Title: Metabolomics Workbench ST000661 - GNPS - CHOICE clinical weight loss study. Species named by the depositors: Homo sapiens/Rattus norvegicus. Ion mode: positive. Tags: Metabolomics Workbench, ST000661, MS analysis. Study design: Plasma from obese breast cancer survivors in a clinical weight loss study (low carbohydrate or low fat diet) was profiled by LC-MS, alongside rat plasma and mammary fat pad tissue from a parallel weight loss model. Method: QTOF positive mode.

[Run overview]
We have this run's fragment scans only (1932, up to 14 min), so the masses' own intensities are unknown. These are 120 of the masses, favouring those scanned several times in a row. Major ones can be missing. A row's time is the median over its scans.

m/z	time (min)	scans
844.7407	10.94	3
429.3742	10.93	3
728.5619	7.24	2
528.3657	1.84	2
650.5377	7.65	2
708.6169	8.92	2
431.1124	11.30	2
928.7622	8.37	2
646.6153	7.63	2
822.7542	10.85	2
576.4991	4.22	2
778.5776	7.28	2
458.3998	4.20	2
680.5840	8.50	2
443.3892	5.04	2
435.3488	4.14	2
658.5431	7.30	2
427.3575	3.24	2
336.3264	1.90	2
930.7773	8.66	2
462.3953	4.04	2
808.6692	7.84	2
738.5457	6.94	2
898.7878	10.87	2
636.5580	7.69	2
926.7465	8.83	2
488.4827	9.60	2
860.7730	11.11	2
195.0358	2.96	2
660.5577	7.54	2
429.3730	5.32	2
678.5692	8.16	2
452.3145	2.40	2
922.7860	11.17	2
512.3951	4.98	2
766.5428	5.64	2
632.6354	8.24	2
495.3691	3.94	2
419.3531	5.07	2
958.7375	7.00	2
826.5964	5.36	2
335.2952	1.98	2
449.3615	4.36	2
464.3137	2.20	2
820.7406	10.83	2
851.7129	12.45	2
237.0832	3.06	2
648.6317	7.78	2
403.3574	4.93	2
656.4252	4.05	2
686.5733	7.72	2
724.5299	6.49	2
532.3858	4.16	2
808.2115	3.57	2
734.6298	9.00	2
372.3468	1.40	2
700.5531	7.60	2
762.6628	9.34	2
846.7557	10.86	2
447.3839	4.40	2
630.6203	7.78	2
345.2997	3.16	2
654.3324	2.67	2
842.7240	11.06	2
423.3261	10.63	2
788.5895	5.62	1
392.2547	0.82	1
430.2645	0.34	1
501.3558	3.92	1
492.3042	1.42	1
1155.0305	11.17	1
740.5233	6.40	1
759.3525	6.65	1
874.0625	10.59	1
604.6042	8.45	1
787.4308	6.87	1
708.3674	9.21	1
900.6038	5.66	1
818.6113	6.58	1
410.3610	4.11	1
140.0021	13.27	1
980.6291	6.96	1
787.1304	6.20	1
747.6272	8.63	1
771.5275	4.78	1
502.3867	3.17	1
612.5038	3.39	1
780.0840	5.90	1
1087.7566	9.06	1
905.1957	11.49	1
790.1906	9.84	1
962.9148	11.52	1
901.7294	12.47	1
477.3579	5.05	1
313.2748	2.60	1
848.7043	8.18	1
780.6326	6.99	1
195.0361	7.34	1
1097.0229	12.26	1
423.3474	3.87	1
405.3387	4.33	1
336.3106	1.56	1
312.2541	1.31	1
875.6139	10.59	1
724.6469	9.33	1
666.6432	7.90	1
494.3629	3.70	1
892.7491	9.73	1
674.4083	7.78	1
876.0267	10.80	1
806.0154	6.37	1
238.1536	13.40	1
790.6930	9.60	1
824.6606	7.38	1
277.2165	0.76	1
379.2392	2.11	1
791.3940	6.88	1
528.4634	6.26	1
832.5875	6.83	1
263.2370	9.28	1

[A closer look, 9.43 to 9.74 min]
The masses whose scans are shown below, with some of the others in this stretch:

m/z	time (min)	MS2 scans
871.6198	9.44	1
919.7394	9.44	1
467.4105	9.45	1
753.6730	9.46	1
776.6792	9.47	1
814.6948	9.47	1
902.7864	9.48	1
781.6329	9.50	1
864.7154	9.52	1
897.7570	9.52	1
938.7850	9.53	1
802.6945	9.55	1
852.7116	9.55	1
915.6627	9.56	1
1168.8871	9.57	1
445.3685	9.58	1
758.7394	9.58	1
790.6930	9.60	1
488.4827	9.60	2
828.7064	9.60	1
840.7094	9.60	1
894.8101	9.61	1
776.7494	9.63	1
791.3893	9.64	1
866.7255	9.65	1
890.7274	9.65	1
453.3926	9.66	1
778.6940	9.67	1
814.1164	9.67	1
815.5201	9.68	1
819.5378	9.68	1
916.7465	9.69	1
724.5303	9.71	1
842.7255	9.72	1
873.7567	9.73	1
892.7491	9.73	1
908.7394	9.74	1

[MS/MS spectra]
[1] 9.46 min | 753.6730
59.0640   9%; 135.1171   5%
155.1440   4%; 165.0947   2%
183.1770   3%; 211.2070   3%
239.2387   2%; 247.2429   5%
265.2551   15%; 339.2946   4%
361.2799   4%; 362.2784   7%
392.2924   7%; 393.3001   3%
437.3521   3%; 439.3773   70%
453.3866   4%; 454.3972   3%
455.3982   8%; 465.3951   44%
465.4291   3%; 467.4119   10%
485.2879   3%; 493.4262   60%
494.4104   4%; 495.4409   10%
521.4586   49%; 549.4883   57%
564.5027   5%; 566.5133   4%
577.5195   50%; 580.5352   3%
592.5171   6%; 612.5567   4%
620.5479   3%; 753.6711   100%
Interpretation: Fragments with one fitting formula: 155.1440 C10H19O+, 135.1171 C10H15+. Ranked ion formulas (unconfirmed): C45H89N2O6+, score 0.35. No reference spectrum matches.

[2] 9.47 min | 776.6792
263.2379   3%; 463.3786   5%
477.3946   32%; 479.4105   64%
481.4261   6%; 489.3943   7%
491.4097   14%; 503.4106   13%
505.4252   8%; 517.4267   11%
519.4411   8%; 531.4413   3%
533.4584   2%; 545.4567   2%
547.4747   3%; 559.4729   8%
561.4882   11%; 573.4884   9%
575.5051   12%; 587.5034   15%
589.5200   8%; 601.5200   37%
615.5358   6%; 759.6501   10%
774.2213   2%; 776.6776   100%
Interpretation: Lipid: TG 45:3 (C48H86O6, [M+NH4]+).
Fragment ions: m/z 776.6776 C48H90NO6+ (precursor); m/z 759.6501 C48H87O6+; m/z 615.5358 C40H71O4+; m/z 601.5200 C39H69O4+; m/z 589.5200 C38H69O4+; m/z 587.5034 C38H67O4+; m/z 575.5051 C37H67O4+; m/z 573.4884 C37H65O4+; m/z 561.4882 C36H65O4+; m/z 559.4729 C36H63O4+; m/z 547.4747 C35H63O4+; m/z 531.4413 C34H59O4+; m/z 519.4411 C33H59O4+; m/z 517.4267 C33H57O4+; m/z 505.4252 C32H57O4+; m/z 503.4106 C32H55O4+; m/z 491.4097 C31H55O4+; m/z 489.3943 C31H53O4+; m/z 481.4261 C30H57O4+; m/z 479.4105 C30H55O4+; m/z 477.3946 C30H53O4+; m/z 463.3786 C29H51O4+; m/z 263.2379 C18H31O+

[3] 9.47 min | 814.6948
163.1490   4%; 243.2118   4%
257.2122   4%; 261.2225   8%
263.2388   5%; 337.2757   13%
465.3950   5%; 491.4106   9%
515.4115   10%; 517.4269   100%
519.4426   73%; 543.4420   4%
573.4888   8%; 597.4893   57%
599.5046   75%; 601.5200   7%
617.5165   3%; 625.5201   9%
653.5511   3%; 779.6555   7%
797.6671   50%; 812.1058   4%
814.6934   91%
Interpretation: triacylglycerol; TG 48:5; C51H88O6; [M+NH4]+.
Fragment ions: m/z 814.6934 C51H92NO6+ (precursor); m/z 797.6671 C51H89O6+; m/z 779.6555 C51H87O5+; m/z 625.5201 C41H69O4+; m/z 601.5200 C39H69O4+; m/z 599.5046 C39H67O4+; m/z 597.4893 C39H65O4+; m/z 573.4888 C37H65O4+; m/z 519.4426 C33H59O4+; m/z 517.4269 C33H57O4+; m/z 515.4115 C33H55O4+; m/z 491.4106 C31H55O4+; m/z 465.3950 C29H53O4+; m/z 337.2757 C21H37O3+; m/z 263.2388 C18H31O+; m/z 261.2225 C18H29O+; m/z 257.2122 C15H29O3+; m/z 243.2118 C18H27+; m/z 163.1490 C12H19+

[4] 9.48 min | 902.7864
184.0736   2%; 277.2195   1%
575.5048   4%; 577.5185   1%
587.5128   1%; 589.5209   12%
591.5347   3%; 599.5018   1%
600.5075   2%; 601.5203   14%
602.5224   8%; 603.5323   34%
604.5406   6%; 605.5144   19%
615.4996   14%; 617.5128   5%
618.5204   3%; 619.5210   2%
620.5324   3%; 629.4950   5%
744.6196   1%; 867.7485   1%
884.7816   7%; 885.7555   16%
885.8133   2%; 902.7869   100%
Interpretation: Best ion formula, uncertain: C56H104NO7+.
Fragment ions: m/z 902.7869 C56H104NO7+ (precursor); m/z 885.7555 C56H101O7+; m/z 867.7485 C56H99O6+; m/z 617.5128 C39H69O5+; m/z 615.4996 C39H67O5+; m/z 605.5144 C38H69O5+; m/z 601.5203 C39H69O4+; m/z 591.5347 C38H71O4+; m/z 589.5209 C38H69O4+; m/z 577.5185 C37H69O4+; m/z 575.5048 C37H67O4+

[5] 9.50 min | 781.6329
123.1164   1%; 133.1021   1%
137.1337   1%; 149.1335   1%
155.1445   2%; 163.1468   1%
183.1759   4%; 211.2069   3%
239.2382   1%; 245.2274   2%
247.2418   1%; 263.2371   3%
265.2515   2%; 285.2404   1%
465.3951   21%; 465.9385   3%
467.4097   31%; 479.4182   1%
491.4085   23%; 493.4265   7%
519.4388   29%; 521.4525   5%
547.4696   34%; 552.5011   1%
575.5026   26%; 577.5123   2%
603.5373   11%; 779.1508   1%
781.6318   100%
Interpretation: Elutes with scan 2, and the two masses fit one molecule, C48H86O6, as [M+NH4]+ there and [M+Na]+ here. So this ion is probably C48H86NaO6+.
Fragment ions: m/z 781.6318 C48H86NaO6+ (precursor); m/z 603.5373 C39H71O4+; m/z 547.4696 C33H64NaO4+; m/z 519.4388 C31H60NaO4+; m/z 265.2515 C16H34NaO+; m/z 263.2371 C18H31O+; m/z 245.2274 C18H29+; m/z 211.2069 C14H27O+; m/z 123.1164 C9H15+

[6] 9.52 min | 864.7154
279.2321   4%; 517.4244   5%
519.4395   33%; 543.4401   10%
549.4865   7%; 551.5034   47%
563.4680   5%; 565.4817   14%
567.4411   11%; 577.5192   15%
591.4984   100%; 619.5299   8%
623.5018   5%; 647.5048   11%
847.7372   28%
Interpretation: Best ion formula, uncertain: C55H94NO6+.
Fragment ions: m/z 647.5048 C43H67O4+; m/z 619.5299 C39H71O5+; m/z 591.4984 C37H67O5+; m/z 577.5192 C37H69O4+; m/z 567.4411 C37H59O4+; m/z 565.4817 C35H65O5+; m/z 563.4680 C35H63O5+; m/z 551.5034 C35H67O4+; m/z 543.4401 C35H59O4+; m/z 517.4244 C33H57O4+

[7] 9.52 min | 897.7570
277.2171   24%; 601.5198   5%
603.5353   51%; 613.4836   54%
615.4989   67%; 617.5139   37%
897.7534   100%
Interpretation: Best ion formula, uncertain: C57H101O7+. Another ion of the same compound would help confirm this.
Fragment ions: m/z 897.7534 C57H101O7+ (precursor); m/z 617.5139 C39H69O5+; m/z 615.4989 C39H67O5+; m/z 613.4836 C39H65O5+; m/z 603.5353 C39H71O4+; m/z 601.5198 C39H69O4+; m/z 277.2171 C18H29O2+

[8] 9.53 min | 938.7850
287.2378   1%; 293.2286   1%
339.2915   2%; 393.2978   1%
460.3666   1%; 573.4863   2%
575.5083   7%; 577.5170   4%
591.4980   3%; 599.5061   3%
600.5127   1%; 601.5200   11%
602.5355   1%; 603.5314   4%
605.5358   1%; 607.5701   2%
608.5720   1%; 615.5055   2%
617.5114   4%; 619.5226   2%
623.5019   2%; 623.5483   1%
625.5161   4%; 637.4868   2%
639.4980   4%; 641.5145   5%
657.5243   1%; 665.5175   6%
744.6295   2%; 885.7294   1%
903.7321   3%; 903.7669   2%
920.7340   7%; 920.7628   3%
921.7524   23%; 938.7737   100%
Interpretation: Best ion formula, uncertain: C57H105NNaO7+. Another ion of the same compound would help confirm this.
Fragment ions: m/z 938.7737 C57H105NNaO7+ (precursor); m/z 921.7524 C57H102NaO7+; m/z 639.4980 C39H68NaO5+; m/z 625.5161 C39H70NaO4+; m/z 623.5019 C39H68NaO4+; m/z 617.5114 C37H70NaO5+; m/z 603.5314 C37H72NaO4+; m/z 602.5355 C35H72NO6+; m/z 599.5061 C39H67O4+; m/z 577.5170 C35H70NaO4+; m/z 573.4863 C35H66NaO4+; m/z 460.3666 C25H50NO6+; m/z 393.2978 C22H42NaO4+; m/z 339.2915 C21H39O3+; m/z 293.2286 C22H29+; m/z 287.2378 C20H31O+

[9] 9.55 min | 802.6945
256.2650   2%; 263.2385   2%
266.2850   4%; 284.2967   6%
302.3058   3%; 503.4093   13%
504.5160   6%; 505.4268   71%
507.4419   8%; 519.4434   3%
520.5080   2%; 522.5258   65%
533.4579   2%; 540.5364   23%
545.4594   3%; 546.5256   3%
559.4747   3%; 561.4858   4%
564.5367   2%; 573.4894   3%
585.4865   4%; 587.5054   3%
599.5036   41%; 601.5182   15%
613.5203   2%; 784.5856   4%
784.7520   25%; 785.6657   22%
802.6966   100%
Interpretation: The ion is C50H92NO6+. Class: Glycerolipids.
Fragment ions: m/z 802.6966 C50H92NO6+ (precursor); m/z 785.6657 C50H89O6+; m/z 601.5182 C39H69O4+; m/z 599.5036 C39H67O4+; m/z 587.5054 C38H67O4+; m/z 585.4865 C38H65O4+; m/z 545.4594 C35H61O4+; m/z 540.5364 C34H70NO3+; m/z 522.5258 C34H68NO2+; m/z 519.4434 C33H59O4+; m/z 507.4419 C32H59O4+; m/z 505.4268 C32H57O4+; m/z 504.5160 C34H66NO+; m/z 503.4093 C32H55O4+; m/z 284.2967 C18H38NO+; m/z 266.2850 C18H36N+

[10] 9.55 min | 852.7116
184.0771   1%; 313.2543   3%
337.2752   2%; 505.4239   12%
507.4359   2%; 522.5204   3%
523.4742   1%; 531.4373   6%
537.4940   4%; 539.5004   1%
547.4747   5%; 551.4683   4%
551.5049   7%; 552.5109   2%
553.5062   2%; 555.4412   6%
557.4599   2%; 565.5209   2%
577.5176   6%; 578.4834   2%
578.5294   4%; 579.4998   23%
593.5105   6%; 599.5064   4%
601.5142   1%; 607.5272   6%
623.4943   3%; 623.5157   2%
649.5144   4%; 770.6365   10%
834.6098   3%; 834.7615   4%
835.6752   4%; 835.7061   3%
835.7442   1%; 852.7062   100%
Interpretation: Lipid: TG 51:7 (C54H90O6, [M+NH4]+).
Fragment ions: m/z 852.7062 C54H94NO6+ (precursor); m/z 835.7061 C54H93NO5+•; m/z 623.4943 C40H65NO4+•; m/z 599.5064 C39H67O4+; m/z 579.4998 C36H67O5+; m/z 578.5294 C40H68NO+; m/z 565.5209 C36H69O4+; m/z 557.4599 C36H61O4+; m/z 555.4412 C36H59O4+; m/z 551.5049 C35H67O4+; m/z 551.4683 C34H63O5+; m/z 547.4747 C35H63O4+; m/z 537.4940 C37H63NO+•; m/z 523.4742 C33H63O4+; m/z 337.2752 C21H37O3+; m/z 313.2543 C22H33O+; m/z 184.0771 C12H10NO+

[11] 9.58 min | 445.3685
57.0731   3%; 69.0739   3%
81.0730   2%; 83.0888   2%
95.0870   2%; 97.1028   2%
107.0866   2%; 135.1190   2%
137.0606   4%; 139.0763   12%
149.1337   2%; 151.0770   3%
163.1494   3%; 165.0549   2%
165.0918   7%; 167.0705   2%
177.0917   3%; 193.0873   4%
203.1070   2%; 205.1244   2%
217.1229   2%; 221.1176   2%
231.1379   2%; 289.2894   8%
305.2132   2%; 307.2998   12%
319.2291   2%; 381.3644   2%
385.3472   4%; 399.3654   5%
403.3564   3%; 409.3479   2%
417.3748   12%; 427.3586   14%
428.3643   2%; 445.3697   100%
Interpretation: The ion is C29H49O3+.
Fragment ions: m/z 445.3697 C29H49O3+ (precursor); m/z 427.3586 C29H47O2+; m/z 417.3748 C28H49O2+; m/z 409.3479 C29H45O+; m/z 403.3564 C27H47O2+; m/z 385.3472 C27H45O+; m/z 319.2291 C20H31O3+; m/z 307.2998 C21H39O+; m/z 305.2132 C19H29O3+; m/z 289.2894 C21H37+; m/z 231.1379 C15H19O2+; m/z 221.1176 C13H17O3+; m/z 217.1229 C14H17O2+; m/z 203.1070 C13H15O2+; m/z 193.0873 C11H13O3+; m/z 177.0917 C11H13O2+; m/z 167.0705 C9H11O3+; m/z 165.0918 C10H13O2+; m/z 165.0549 C9H9O3+; m/z 163.1494 C12H19+; m/z 149.1337 C11H17+; m/z 139.0763 C8H11O2+; m/z 137.0606 C8H9O2+; m/z 107.0866 C8H11+

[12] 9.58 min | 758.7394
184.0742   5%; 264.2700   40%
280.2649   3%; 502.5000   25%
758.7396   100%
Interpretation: Ranked ion formulas (unconfirmed): C50H96NO3+, score 0.88. If C50H96NO3+: assigned product ions: 502.5000 C34H64NO+, 280.2649 C18H34NO+, 264.2700 C18H34N+. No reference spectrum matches.

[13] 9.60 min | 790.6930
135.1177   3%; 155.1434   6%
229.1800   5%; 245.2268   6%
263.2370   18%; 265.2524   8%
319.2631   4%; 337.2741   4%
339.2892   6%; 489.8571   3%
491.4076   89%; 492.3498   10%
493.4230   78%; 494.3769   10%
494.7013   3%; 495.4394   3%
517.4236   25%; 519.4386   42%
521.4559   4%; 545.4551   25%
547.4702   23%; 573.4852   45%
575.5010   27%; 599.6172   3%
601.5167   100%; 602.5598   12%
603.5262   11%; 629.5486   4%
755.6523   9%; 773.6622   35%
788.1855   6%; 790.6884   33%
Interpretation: Level 3: TG 46:3 | C49H88O6 | [M+NH4]+.
Fragment ions: m/z 790.6884 C49H92NO6+ (precursor); m/z 603.5262 C38H69NO4+•; m/z 339.2892 C21H39O3+; m/z 319.2631 C21H35O2+; m/z 265.2524 C18H33O+; m/z 263.2370 C18H31O+; m/z 245.2268 C18H29+; m/z 229.1800 C13H25O3+; m/z 155.1434 C10H19O+

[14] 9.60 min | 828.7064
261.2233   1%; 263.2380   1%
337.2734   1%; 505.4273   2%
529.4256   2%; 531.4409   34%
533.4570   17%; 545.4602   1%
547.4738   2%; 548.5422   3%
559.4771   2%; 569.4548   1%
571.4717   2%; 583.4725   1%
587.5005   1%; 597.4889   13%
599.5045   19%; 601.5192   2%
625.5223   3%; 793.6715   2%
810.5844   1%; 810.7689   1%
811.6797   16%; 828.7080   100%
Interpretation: Level 3: TG 49:5 | C52H90O6 | [M+NH4]+.
Fragment ions: m/z 828.7080 C52H94NO6+ (precursor); m/z 811.6797 C52H91O6+; m/z 793.6715 C52H89O5+; m/z 625.5223 C41H69O4+; m/z 601.5192 C39H69O4+; m/z 599.5045 C39H67O4+; m/z 597.4889 C39H65O4+; m/z 571.4717 C37H63O4+; m/z 548.5422 C36H70NO2+; m/z 547.4738 C35H63O4+; m/z 545.4602 C35H61O4+; m/z 533.4570 C34H61O4+; m/z 531.4409 C34H59O4+; m/z 529.4256 C34H57O4+; m/z 505.4273 C32H57O4+; m/z 337.2734 C21H37O3+; m/z 261.2233 C18H29O+

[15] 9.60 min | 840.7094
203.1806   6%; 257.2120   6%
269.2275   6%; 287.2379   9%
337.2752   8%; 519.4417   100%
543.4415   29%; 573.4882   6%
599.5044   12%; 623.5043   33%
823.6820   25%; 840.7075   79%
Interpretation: [M+NH4]+ of TG 50:6, C53H90O6 (rule-based lipid annotation).
Fragment ions: m/z 840.7075 C53H94NO6+ (precursor); m/z 823.6820 C53H91O6+; m/z 623.5043 C41H67O4+; m/z 599.5044 C39H67O4+; m/z 573.4882 C37H65O4+; m/z 543.4415 C35H59O4+; m/z 519.4417 C33H59O4+; m/z 337.2752 C21H37O3+; m/z 287.2379 C20H31O+; m/z 269.2275 C20H29+; m/z 257.2120 C15H29O3+; m/z 203.1806 C15H23+

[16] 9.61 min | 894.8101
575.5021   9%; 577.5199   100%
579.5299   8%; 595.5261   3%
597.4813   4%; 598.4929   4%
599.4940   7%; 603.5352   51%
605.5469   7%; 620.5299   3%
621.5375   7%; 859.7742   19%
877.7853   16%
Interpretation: Best ion formula, uncertain: C55H108NO7+.
Fragment ions: m/z 877.7853 C55H105O7+; m/z 859.7742 C55H103O6+; m/z 577.5199 C37H69O4+

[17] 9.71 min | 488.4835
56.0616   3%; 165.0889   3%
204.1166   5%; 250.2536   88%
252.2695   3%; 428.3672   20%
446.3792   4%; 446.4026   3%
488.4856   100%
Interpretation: Probably Cer 33:1;O2, C33H65NO3, as [M+H-2H2O]+.
Fragment ions: m/z 488.4856 C33H62NO+ (precursor); m/z 250.2536 C17H32N+

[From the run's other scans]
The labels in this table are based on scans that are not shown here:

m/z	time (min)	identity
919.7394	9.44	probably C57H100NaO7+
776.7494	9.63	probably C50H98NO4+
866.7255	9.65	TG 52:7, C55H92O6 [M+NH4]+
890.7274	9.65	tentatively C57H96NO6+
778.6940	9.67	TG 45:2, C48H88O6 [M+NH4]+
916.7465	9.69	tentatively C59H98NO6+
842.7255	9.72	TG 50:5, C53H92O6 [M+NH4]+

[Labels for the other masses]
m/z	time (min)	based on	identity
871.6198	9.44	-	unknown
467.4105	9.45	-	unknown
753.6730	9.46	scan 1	unknown
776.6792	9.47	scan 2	TG 45:3, C48H86O6 [M+NH4]+
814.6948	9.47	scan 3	TG 48:5, C51H88O6 [M+NH4]+
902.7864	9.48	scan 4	tentatively C56H104NO7+
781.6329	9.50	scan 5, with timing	probably [M+Na]+ of the molecule that gives 776.6792 (TG 45:3)
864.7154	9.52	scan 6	tentatively C55H94NO6+
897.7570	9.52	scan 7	tentatively C57H101O7+
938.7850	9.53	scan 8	tentatively C57H105NNaO7+
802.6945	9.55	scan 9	C50H92NO6+
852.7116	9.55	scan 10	TG 51:7, C54H90O6 [M+NH4]+
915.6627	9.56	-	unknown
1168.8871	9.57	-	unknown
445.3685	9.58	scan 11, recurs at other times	C29H49O3+ (perhaps background, or a peak's tail)
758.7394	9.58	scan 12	unknown
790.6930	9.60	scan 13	TG 46:3, C49H88O6 [M+NH4]+
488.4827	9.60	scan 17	likely Cer 33:1;O2, C33H65NO3 [M+H-2H2O]+
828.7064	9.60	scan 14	TG 49:5, C52H90O6 [M+NH4]+
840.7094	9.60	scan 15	TG 50:6, C53H90O6 [M+NH4]+
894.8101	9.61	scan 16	tentatively C55H108NO7+
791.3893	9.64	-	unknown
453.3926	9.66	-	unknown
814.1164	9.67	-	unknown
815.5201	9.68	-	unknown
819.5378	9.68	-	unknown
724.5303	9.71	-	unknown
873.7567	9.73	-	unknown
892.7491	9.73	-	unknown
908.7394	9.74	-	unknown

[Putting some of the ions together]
- At 9.47 min, 2 masses probably come from one molecule, TG 45:3 (C48H86O6): 776.6792 [M+NH4]+ and 781.6329 [M+Na]+.